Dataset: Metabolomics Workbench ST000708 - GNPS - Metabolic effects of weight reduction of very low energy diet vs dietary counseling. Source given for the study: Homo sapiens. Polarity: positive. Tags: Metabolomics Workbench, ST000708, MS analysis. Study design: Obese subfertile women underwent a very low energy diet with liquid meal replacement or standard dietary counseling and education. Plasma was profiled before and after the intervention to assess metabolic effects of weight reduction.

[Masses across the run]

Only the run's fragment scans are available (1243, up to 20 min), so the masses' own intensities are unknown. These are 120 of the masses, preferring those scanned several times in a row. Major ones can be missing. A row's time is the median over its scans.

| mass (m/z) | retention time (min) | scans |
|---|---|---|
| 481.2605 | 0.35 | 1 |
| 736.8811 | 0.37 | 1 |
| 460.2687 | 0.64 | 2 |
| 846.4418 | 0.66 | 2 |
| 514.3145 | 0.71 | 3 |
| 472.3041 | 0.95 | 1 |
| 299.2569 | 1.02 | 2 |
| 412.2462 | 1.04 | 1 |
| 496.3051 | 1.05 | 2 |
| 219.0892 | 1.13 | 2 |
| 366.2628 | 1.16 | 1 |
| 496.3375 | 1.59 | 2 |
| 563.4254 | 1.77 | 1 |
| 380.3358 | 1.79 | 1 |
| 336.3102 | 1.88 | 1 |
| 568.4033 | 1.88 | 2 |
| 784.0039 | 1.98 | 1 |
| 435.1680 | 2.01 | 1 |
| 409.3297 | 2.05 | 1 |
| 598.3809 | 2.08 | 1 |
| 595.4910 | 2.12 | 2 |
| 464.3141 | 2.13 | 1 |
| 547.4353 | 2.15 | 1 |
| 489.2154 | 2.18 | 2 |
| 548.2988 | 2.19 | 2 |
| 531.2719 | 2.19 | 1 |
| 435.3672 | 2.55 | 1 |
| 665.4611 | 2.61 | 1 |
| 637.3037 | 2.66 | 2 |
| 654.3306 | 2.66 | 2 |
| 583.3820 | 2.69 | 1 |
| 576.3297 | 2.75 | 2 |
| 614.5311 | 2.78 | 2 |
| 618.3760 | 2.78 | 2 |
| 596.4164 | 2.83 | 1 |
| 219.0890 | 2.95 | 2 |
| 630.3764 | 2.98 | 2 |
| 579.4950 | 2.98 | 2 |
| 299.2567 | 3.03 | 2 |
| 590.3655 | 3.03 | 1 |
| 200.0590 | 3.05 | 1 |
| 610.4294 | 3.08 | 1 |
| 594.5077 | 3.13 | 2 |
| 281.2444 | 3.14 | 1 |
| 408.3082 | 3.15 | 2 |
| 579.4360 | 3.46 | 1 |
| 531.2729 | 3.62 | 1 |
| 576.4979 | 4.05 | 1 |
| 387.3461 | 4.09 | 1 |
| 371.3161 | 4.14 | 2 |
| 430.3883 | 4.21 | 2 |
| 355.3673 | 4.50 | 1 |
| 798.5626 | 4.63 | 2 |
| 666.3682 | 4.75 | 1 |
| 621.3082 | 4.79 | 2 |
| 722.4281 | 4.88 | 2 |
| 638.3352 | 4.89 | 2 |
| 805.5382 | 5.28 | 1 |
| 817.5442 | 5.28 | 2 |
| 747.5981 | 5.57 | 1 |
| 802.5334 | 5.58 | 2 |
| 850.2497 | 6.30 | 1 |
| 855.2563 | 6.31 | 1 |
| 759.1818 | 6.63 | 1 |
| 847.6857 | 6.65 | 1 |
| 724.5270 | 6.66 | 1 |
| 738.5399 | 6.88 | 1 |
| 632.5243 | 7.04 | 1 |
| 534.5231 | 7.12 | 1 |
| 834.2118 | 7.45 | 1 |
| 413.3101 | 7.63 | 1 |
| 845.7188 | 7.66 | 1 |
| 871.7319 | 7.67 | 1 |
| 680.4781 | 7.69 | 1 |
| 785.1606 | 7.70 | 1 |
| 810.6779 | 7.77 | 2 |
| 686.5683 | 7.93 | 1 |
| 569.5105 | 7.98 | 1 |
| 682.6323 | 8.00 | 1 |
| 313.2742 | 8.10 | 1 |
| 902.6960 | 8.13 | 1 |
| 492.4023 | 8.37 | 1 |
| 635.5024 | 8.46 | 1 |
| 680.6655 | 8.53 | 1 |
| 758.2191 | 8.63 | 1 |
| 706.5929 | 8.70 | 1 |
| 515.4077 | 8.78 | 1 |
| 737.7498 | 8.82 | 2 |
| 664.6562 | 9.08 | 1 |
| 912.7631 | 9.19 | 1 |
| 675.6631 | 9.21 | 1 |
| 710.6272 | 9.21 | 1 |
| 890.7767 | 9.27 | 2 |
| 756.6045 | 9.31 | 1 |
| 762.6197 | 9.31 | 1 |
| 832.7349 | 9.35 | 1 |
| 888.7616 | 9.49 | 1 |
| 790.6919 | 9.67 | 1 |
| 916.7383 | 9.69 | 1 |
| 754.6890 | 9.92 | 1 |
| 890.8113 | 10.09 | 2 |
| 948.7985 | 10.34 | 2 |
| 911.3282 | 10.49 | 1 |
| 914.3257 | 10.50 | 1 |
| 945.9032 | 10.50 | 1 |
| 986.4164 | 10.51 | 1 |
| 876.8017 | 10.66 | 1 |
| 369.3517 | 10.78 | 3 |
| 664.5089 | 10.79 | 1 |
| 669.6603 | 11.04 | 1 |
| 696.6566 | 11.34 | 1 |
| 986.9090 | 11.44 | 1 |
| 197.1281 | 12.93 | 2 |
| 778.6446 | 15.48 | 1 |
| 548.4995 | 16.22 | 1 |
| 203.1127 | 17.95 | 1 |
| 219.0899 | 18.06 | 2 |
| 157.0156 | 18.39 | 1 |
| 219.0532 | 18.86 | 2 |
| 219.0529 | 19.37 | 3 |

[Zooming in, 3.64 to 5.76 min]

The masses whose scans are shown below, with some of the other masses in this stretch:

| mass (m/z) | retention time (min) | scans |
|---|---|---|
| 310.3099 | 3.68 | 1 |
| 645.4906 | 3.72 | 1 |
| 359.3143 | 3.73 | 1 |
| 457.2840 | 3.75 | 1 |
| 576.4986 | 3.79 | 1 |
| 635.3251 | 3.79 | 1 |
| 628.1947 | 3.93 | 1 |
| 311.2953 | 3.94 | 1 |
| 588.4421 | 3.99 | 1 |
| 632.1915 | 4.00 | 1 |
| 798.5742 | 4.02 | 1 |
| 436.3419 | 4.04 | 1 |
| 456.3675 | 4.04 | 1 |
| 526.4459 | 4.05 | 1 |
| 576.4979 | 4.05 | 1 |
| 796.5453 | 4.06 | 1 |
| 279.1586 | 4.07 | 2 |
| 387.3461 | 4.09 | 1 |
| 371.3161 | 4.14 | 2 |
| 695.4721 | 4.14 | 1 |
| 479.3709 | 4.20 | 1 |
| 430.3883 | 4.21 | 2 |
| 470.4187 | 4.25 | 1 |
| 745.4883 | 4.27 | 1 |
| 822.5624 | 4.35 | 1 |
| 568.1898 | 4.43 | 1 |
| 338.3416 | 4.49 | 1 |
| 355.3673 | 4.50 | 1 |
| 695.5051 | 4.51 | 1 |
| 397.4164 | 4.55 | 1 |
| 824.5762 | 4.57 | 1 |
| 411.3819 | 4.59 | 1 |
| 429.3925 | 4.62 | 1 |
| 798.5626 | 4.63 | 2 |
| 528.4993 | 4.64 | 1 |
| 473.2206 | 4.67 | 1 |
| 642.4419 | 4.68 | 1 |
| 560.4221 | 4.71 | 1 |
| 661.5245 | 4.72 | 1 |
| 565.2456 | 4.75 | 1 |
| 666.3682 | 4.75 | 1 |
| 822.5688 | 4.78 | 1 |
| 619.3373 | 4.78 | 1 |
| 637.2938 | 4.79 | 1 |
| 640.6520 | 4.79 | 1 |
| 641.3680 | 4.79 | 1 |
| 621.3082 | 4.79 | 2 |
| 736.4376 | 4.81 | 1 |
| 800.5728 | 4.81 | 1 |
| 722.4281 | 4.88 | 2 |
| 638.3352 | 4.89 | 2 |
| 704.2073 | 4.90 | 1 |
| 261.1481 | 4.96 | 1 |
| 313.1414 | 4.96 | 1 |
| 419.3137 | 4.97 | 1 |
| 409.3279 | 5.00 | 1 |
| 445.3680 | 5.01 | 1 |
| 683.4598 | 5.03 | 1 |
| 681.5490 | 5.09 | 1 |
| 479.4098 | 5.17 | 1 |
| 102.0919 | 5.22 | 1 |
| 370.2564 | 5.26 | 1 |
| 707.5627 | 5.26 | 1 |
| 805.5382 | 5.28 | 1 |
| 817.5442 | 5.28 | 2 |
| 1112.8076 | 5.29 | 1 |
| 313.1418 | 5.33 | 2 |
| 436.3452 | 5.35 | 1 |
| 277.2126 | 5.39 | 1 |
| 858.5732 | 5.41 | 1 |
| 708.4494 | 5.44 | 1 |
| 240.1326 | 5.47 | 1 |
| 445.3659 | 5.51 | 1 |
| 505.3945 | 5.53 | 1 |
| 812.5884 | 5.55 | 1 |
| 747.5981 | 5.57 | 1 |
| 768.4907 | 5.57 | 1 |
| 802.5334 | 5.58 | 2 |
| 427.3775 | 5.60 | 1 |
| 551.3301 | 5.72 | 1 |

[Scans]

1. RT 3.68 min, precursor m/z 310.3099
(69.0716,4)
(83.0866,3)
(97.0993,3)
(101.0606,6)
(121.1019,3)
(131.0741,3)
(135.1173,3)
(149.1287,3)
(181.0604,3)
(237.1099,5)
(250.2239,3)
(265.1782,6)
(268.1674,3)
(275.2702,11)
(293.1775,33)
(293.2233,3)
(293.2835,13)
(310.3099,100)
Fragments: 293.2835 C20H37O+, 135.1173 C10H15+, 121.1019 C9H13+, 83.0866 C6H11+. Tentative composition C20H40NO+.

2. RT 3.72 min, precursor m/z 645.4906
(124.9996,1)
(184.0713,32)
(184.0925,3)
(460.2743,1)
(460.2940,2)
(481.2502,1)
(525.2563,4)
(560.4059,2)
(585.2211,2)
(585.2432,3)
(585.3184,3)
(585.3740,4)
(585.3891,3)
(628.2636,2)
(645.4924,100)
Tentative composition C35H70N2O6P+. This scan alone may not settle the call.

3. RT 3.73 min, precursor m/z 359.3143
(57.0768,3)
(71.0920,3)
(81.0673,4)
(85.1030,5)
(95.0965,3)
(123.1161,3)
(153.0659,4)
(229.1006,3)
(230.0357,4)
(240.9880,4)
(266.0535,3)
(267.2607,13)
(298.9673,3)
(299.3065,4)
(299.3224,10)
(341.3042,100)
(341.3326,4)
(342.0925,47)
Probably MG 18:0, C21H42O4, as [M+H]+. This scan alone may not settle the call. (p = 0.72)

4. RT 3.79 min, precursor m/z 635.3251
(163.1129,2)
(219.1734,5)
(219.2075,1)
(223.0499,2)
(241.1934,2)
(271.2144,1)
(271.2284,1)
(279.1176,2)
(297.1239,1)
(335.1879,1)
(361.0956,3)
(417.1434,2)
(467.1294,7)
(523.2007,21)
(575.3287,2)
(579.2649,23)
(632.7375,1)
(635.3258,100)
Losses from the precursor: C4H8 to 579.2649. Low-mass fragments fit 163.1129 C11H15O+.

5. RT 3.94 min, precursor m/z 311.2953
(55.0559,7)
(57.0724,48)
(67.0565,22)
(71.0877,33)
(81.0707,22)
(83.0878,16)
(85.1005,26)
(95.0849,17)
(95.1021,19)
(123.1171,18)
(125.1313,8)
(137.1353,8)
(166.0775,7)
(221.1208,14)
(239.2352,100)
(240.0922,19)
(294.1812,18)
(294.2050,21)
Low-mass fragments fit 123.1171 C9H15+, 95.0849 C7H11+, 85.1005 C6H13+, 81.0707 C6H9+.

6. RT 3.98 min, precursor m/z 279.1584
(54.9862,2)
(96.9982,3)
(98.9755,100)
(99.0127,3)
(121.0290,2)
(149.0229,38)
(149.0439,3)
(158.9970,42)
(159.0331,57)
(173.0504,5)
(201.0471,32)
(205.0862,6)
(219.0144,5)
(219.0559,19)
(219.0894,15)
Reads as calcium adduct ion (CaC10H27N2O4+). (p = 0.73)

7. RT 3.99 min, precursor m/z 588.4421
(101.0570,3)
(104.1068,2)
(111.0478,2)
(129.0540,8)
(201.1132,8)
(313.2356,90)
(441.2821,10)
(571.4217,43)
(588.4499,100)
Tentative composition C32H62NO8+. (p = 0.53)

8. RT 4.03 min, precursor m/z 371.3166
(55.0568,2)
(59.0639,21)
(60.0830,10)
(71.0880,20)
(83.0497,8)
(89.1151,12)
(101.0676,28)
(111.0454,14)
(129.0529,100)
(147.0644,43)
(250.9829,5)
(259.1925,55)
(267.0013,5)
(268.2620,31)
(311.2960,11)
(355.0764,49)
Losses from the precursor: C2H4O2 to 311.2960. Low-mass fragments fit 83.0497 C5H7O+.

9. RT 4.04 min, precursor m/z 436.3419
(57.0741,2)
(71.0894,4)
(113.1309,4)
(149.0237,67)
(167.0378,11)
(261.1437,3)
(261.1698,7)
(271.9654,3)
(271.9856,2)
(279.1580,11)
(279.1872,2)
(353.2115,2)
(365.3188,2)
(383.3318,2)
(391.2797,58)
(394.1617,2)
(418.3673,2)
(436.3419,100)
Tentative composition C26H46NO4+. This spectrum alone may not be enough to confirm it. (p = 0.64)

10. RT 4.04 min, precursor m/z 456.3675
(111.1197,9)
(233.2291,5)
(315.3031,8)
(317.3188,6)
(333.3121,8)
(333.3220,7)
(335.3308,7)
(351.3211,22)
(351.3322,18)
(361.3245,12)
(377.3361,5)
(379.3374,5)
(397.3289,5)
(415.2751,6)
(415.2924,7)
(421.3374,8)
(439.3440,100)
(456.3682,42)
Likely formula C26H46O5 ([M+NH4]+, ion C26H50NO5+). This scan alone may not settle the call. (p = 0.92).
Candidates for C26H46O5 [M+NH4]+, with the chance of each: CCCCCCCCCCCCCCCCCC=C1CC(CO)(COC(C)=O)OC1=O (0.41) | something else (0.59)

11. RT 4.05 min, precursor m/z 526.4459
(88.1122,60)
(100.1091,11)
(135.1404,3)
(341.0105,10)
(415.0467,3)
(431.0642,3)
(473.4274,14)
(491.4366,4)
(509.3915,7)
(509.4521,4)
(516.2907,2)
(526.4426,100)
Candidate ion formulas, none certain: C31H60NO5+, score 0.18. Low-mass fragments fit 88.1122 C5H14N+.

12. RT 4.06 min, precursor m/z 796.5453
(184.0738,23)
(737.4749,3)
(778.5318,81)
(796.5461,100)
Tentative composition C44H79NO9P+. This scan alone may not settle the call.

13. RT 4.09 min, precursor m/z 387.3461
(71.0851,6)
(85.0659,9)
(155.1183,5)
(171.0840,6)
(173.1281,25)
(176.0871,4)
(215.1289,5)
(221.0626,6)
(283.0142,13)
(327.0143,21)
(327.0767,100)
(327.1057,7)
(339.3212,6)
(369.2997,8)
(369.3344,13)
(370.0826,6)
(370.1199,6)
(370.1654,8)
Ion formula C23H47O4+; adduct and structure open. This scan alone may not settle the call. Some main peaks are unassigned, so the spectrum may be mixed.

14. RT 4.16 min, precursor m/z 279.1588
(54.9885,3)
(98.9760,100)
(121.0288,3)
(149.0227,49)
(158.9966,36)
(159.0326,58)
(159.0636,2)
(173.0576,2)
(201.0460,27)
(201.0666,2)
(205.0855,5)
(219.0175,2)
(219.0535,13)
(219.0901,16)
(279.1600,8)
Reads as calcium adduct ion (CaC10H27N2O4+). (p = 0.73)

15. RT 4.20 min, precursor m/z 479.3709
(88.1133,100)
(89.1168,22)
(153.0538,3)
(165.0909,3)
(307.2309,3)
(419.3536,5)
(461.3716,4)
Tentative composition C29H51O5+. This spectrum alone may not be enough to confirm it. Some main peaks are unassigned, so the spectrum may be mixed.

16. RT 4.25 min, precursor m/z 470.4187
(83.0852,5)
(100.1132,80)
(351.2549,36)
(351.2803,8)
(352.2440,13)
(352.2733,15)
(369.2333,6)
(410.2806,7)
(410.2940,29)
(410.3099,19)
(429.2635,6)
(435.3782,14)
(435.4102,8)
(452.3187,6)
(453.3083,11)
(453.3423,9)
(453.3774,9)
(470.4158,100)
Low-mass fragments fit 100.1132 C6H14N+, 83.0852 C6H11+.

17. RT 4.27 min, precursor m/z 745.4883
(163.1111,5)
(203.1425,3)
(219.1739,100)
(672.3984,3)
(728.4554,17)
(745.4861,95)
Tentatively CC(C)(C)c1cc(Cn2c(=O)n(Cc3cc(C(C)(C)C)c(O)c(C(C)(C)C)c3)c(=O)n(Cc3cc(C(C)(C)C)c(O)c(C(C)(C)C)c3)c2=O)ccc1O (C44H61N3O6, [M+NH4]+). (p = 0.67).
Candidates for C44H61N3O6 [M+NH4]+, with the chance of each: CC(C)(C)c1cc(Cn2c(=O)n(Cc3cc(C(C)(C)C)c(O)c(C(C)(C)C)c3)c(=O)n(Cc3cc(C(C)(C)C)c(O)c(C(C)(C)C)c3)c2=O)ccc1O (0.67) | something else (0.33)

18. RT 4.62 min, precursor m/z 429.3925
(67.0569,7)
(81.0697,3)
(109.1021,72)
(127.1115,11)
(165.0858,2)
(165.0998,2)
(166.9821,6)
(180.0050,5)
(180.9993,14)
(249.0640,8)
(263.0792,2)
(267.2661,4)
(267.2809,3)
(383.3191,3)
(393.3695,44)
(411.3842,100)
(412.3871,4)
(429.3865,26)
Tentative composition C26H53O4+. Another ion of the same compound would help confirm this. (p = 0.74)

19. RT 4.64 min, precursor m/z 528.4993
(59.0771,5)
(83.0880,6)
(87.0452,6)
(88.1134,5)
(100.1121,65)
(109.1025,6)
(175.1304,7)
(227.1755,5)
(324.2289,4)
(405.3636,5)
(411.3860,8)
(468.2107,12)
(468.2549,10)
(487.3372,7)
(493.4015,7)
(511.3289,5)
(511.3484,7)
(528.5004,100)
Candidate ion formulas, none certain: C32H66NO4+, score 0.13. Low-mass fragments fit 100.1121 C6H14N+, 87.0452 C4H7O2+.

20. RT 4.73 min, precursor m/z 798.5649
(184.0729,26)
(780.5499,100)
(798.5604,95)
Probably PC 36:4;O, C44H80NO9P, as [M+H]+. This scan alone may not settle the call. (p = 0.77)

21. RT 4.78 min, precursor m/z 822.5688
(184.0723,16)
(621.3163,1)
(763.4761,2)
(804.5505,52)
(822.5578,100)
Probably PC 38:6;O, C46H80NO9P, as [M+H]+. (p = 0.83)

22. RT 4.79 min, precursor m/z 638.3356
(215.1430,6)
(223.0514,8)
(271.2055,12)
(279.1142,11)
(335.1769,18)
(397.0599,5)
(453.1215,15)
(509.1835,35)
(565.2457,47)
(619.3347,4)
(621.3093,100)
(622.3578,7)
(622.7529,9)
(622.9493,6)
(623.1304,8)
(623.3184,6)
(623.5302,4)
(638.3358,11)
Tentative composition C33H54NO7P2+. (p = 0.59).
Candidates for C33H50O7P2 [M+NH4]+, with the chance of each: CC(C)(C)c1ccc(OP2OCC3(CO2)COP(=O)(Oc2ccc(C(C)(C)C)cc2C(C)(C)C)OC3)c(C(C)(C)C)c1 (0.39) | something else (0.61)

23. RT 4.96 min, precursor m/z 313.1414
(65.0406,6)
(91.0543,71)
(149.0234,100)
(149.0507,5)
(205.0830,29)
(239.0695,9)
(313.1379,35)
Likely Benzyl butyl phthalate, CCCCOC(=O)c1ccccc1C(=O)OCc1ccccc1 or a close isomer (C19H20O4, [M+H]+). (p = 0.81). Class: Benzene and substituted derivatives.
Candidates for C19H20O4 [M+H]+, with the chance of each: Benzyl butyl phthalate, CCCCOC(=O)c1ccccc1C(=O)OCc1ccccc1 (0.45) | something else (0.55)

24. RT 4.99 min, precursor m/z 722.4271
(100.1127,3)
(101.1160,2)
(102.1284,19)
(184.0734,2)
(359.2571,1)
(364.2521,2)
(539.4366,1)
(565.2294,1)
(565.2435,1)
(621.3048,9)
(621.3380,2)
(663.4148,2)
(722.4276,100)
Low-mass fragments fit 102.1284 C6H16N+, 100.1127 C6H14N+.

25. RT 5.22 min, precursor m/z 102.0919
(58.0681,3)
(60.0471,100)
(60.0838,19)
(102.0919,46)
Tentative composition C5H12NO+. Some main peaks are unassigned, so the spectrum may be mixed.

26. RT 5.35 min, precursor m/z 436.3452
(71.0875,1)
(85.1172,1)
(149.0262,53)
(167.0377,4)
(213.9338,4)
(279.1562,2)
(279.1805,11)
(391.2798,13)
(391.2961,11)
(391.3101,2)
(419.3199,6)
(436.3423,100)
Losses from the precursor: NH3 to 419.3199.

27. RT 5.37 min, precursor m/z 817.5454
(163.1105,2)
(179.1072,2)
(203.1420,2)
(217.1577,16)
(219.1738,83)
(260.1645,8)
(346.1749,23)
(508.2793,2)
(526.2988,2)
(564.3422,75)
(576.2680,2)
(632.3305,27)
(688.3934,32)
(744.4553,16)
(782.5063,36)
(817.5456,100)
Likely formula C48H69N3O7 ([M+NH4]+, ion C48H73N4O7+). (p = 0.74).
Candidates for C48H69N3O7 [M+NH4]+, with the chance of each: CC(C)(C)c1cc(Cn2c(=O)n(Cc3cc(C(C)(C)C)c(O)c(C(C)(C)C)c3)c(=O)n(C(O)c3cc(C(C)(C)C)c(O)c(C(C)(C)C)c3)c2=O)cc(C(C)(C)C)c1O (in silico) (0.12) | CC(C)(C)c1cc(Cn2c(=O)n(Cc3cc(C(C)(C)C)c(O)c(C(C)(C)C)c3)c(=O)n(Cc3cc(C(C)(C)C)c(O)c(C(C)(C)CO)c3)c2=O)cc(C(C)(C)C)c1O (in silico) (0.04) | something else (0.84)

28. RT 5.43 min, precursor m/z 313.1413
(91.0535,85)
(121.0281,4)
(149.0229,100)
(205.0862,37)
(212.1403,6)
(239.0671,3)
Likely Benzyl butyl phthalate, CCCCOC(=O)c1ccccc1C(=O)OCc1ccccc1 or a close isomer (C19H20O4, [M+H]+). (p = 0.81). Class: Benzene and substituted derivatives.
Candidates for C19H20O4 [M+H]+, with the chance of each: Benzyl butyl phthalate, CCCCOC(=O)c1ccccc1C(=O)OCc1ccccc1 (0.45) | something else (0.55)

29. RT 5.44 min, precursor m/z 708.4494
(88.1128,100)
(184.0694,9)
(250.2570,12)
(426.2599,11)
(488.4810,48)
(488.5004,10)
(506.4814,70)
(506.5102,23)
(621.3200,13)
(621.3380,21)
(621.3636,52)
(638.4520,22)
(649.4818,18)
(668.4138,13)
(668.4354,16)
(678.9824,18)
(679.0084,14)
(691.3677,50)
Low-mass fragments fit 88.1128 C5H14N+.

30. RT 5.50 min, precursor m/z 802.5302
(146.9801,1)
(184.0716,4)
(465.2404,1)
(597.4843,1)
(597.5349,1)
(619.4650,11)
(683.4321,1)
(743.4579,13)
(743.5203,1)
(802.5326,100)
Tentative composition C44H78NNaO8P+. (p = 0.87)

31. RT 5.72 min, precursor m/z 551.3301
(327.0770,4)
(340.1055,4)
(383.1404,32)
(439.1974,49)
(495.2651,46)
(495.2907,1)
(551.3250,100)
Fragments: 495.2651 C30H40O4P+, 383.1404 C22H24O4P+, 327.0770 C18H16O4P+. Ion formula C34H48O4P+; adduct and structure open. (p = 0.96)

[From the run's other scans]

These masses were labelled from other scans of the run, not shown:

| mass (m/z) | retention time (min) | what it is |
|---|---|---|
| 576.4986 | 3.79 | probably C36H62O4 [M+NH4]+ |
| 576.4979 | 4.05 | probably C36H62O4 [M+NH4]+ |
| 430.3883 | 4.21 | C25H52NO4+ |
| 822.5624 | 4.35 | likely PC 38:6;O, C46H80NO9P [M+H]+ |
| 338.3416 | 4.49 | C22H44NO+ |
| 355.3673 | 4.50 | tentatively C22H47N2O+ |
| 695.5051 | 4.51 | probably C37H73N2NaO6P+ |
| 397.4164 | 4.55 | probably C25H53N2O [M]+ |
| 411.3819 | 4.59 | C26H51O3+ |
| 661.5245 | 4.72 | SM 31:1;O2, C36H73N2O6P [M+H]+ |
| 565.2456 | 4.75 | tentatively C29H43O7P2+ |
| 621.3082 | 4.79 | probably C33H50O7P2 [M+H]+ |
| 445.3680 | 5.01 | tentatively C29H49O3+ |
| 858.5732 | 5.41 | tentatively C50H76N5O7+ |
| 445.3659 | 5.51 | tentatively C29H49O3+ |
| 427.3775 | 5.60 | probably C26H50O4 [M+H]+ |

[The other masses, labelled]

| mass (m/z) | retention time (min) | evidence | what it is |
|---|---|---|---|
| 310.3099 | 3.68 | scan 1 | tentatively C20H40NO+ |
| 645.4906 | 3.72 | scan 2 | tentatively C35H70N2O6P+ |
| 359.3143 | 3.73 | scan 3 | likely MG 18:0, C21H42O4 [M+H]+ |
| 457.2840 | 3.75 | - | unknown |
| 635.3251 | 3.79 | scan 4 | unknown |
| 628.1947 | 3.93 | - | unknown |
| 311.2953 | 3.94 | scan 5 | unknown |
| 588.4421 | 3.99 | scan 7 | tentatively C32H62NO8+ |
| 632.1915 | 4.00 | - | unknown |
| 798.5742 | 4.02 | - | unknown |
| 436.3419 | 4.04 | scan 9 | tentatively C26H46NO4+ |
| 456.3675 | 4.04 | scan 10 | probably C26H46O5 [M+NH4]+ |
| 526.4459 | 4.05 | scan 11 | unknown |
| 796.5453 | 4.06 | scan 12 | tentatively C44H79NO9P+ |
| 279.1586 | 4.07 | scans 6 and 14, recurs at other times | probably a calcium adduct ion (perhaps background, or a peak's tail) |
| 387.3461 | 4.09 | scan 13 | probably C23H47O4+ (the spectrum may be mixed) |
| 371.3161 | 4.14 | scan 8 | unknown |
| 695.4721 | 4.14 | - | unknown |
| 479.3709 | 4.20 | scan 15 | tentatively C29H51O5+ (the spectrum may be mixed) |
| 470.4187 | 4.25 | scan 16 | unknown |
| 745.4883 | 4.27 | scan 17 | tentatively CC(C)(C)c1cc(Cn2c(=O)n(Cc3cc(C(C)(C)C)c(O)c(C(C)(C)C)c3)c(=O)n(Cc3cc(C(C)(C)C)c(O)c(C(C)(C)C)c3)c2=O)ccc1O, C44H61N3O6 [M+NH4]+, usually a lab contaminant |
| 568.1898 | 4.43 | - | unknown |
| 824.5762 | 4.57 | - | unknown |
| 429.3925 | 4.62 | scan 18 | tentatively C26H53O4+ |
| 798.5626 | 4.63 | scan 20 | likely PC 36:4;O, C44H80NO9P [M+H]+ |
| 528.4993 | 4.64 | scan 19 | unknown |
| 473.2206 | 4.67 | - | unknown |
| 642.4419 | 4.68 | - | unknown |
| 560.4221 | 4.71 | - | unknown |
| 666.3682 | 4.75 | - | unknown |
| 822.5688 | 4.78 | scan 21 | likely PC 38:6;O, C46H80NO9P [M+H]+ |
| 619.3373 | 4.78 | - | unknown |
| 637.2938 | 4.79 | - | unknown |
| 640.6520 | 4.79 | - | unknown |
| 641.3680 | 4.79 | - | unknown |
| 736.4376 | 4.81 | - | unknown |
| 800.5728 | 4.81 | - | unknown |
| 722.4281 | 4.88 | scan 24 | unknown |
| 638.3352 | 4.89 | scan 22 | tentatively C33H54NO7P2+ |
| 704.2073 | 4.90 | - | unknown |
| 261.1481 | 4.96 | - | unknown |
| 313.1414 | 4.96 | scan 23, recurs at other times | likely Benzyl butyl phthalate or an isomer, C19H20O4 [M+H]+, usually a lab contaminant (perhaps background, or a peak's tail) |
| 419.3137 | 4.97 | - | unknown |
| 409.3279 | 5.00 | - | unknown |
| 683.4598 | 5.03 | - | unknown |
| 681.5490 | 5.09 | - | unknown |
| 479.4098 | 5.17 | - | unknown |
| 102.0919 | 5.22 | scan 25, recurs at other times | tentatively C5H12NO+ (the spectrum may be mixed) (perhaps background, or a peak's tail) |
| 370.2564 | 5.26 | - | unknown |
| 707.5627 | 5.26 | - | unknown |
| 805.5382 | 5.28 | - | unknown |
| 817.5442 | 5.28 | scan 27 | probably C48H69N3O7 [M+NH4]+ |
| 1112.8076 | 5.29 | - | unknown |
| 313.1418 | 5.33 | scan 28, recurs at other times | likely Benzyl butyl phthalate or an isomer, C19H20O4 [M+H]+, usually a lab contaminant (perhaps background, or a peak's tail) |
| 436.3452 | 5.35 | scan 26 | unknown |
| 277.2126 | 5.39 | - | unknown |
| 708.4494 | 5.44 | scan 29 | unknown |
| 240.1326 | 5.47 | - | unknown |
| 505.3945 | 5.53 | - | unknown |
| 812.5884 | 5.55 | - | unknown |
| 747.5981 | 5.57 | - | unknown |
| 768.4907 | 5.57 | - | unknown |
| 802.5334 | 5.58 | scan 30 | tentatively C44H78NNaO8P+ |
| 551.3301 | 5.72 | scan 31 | C34H48O4P+ |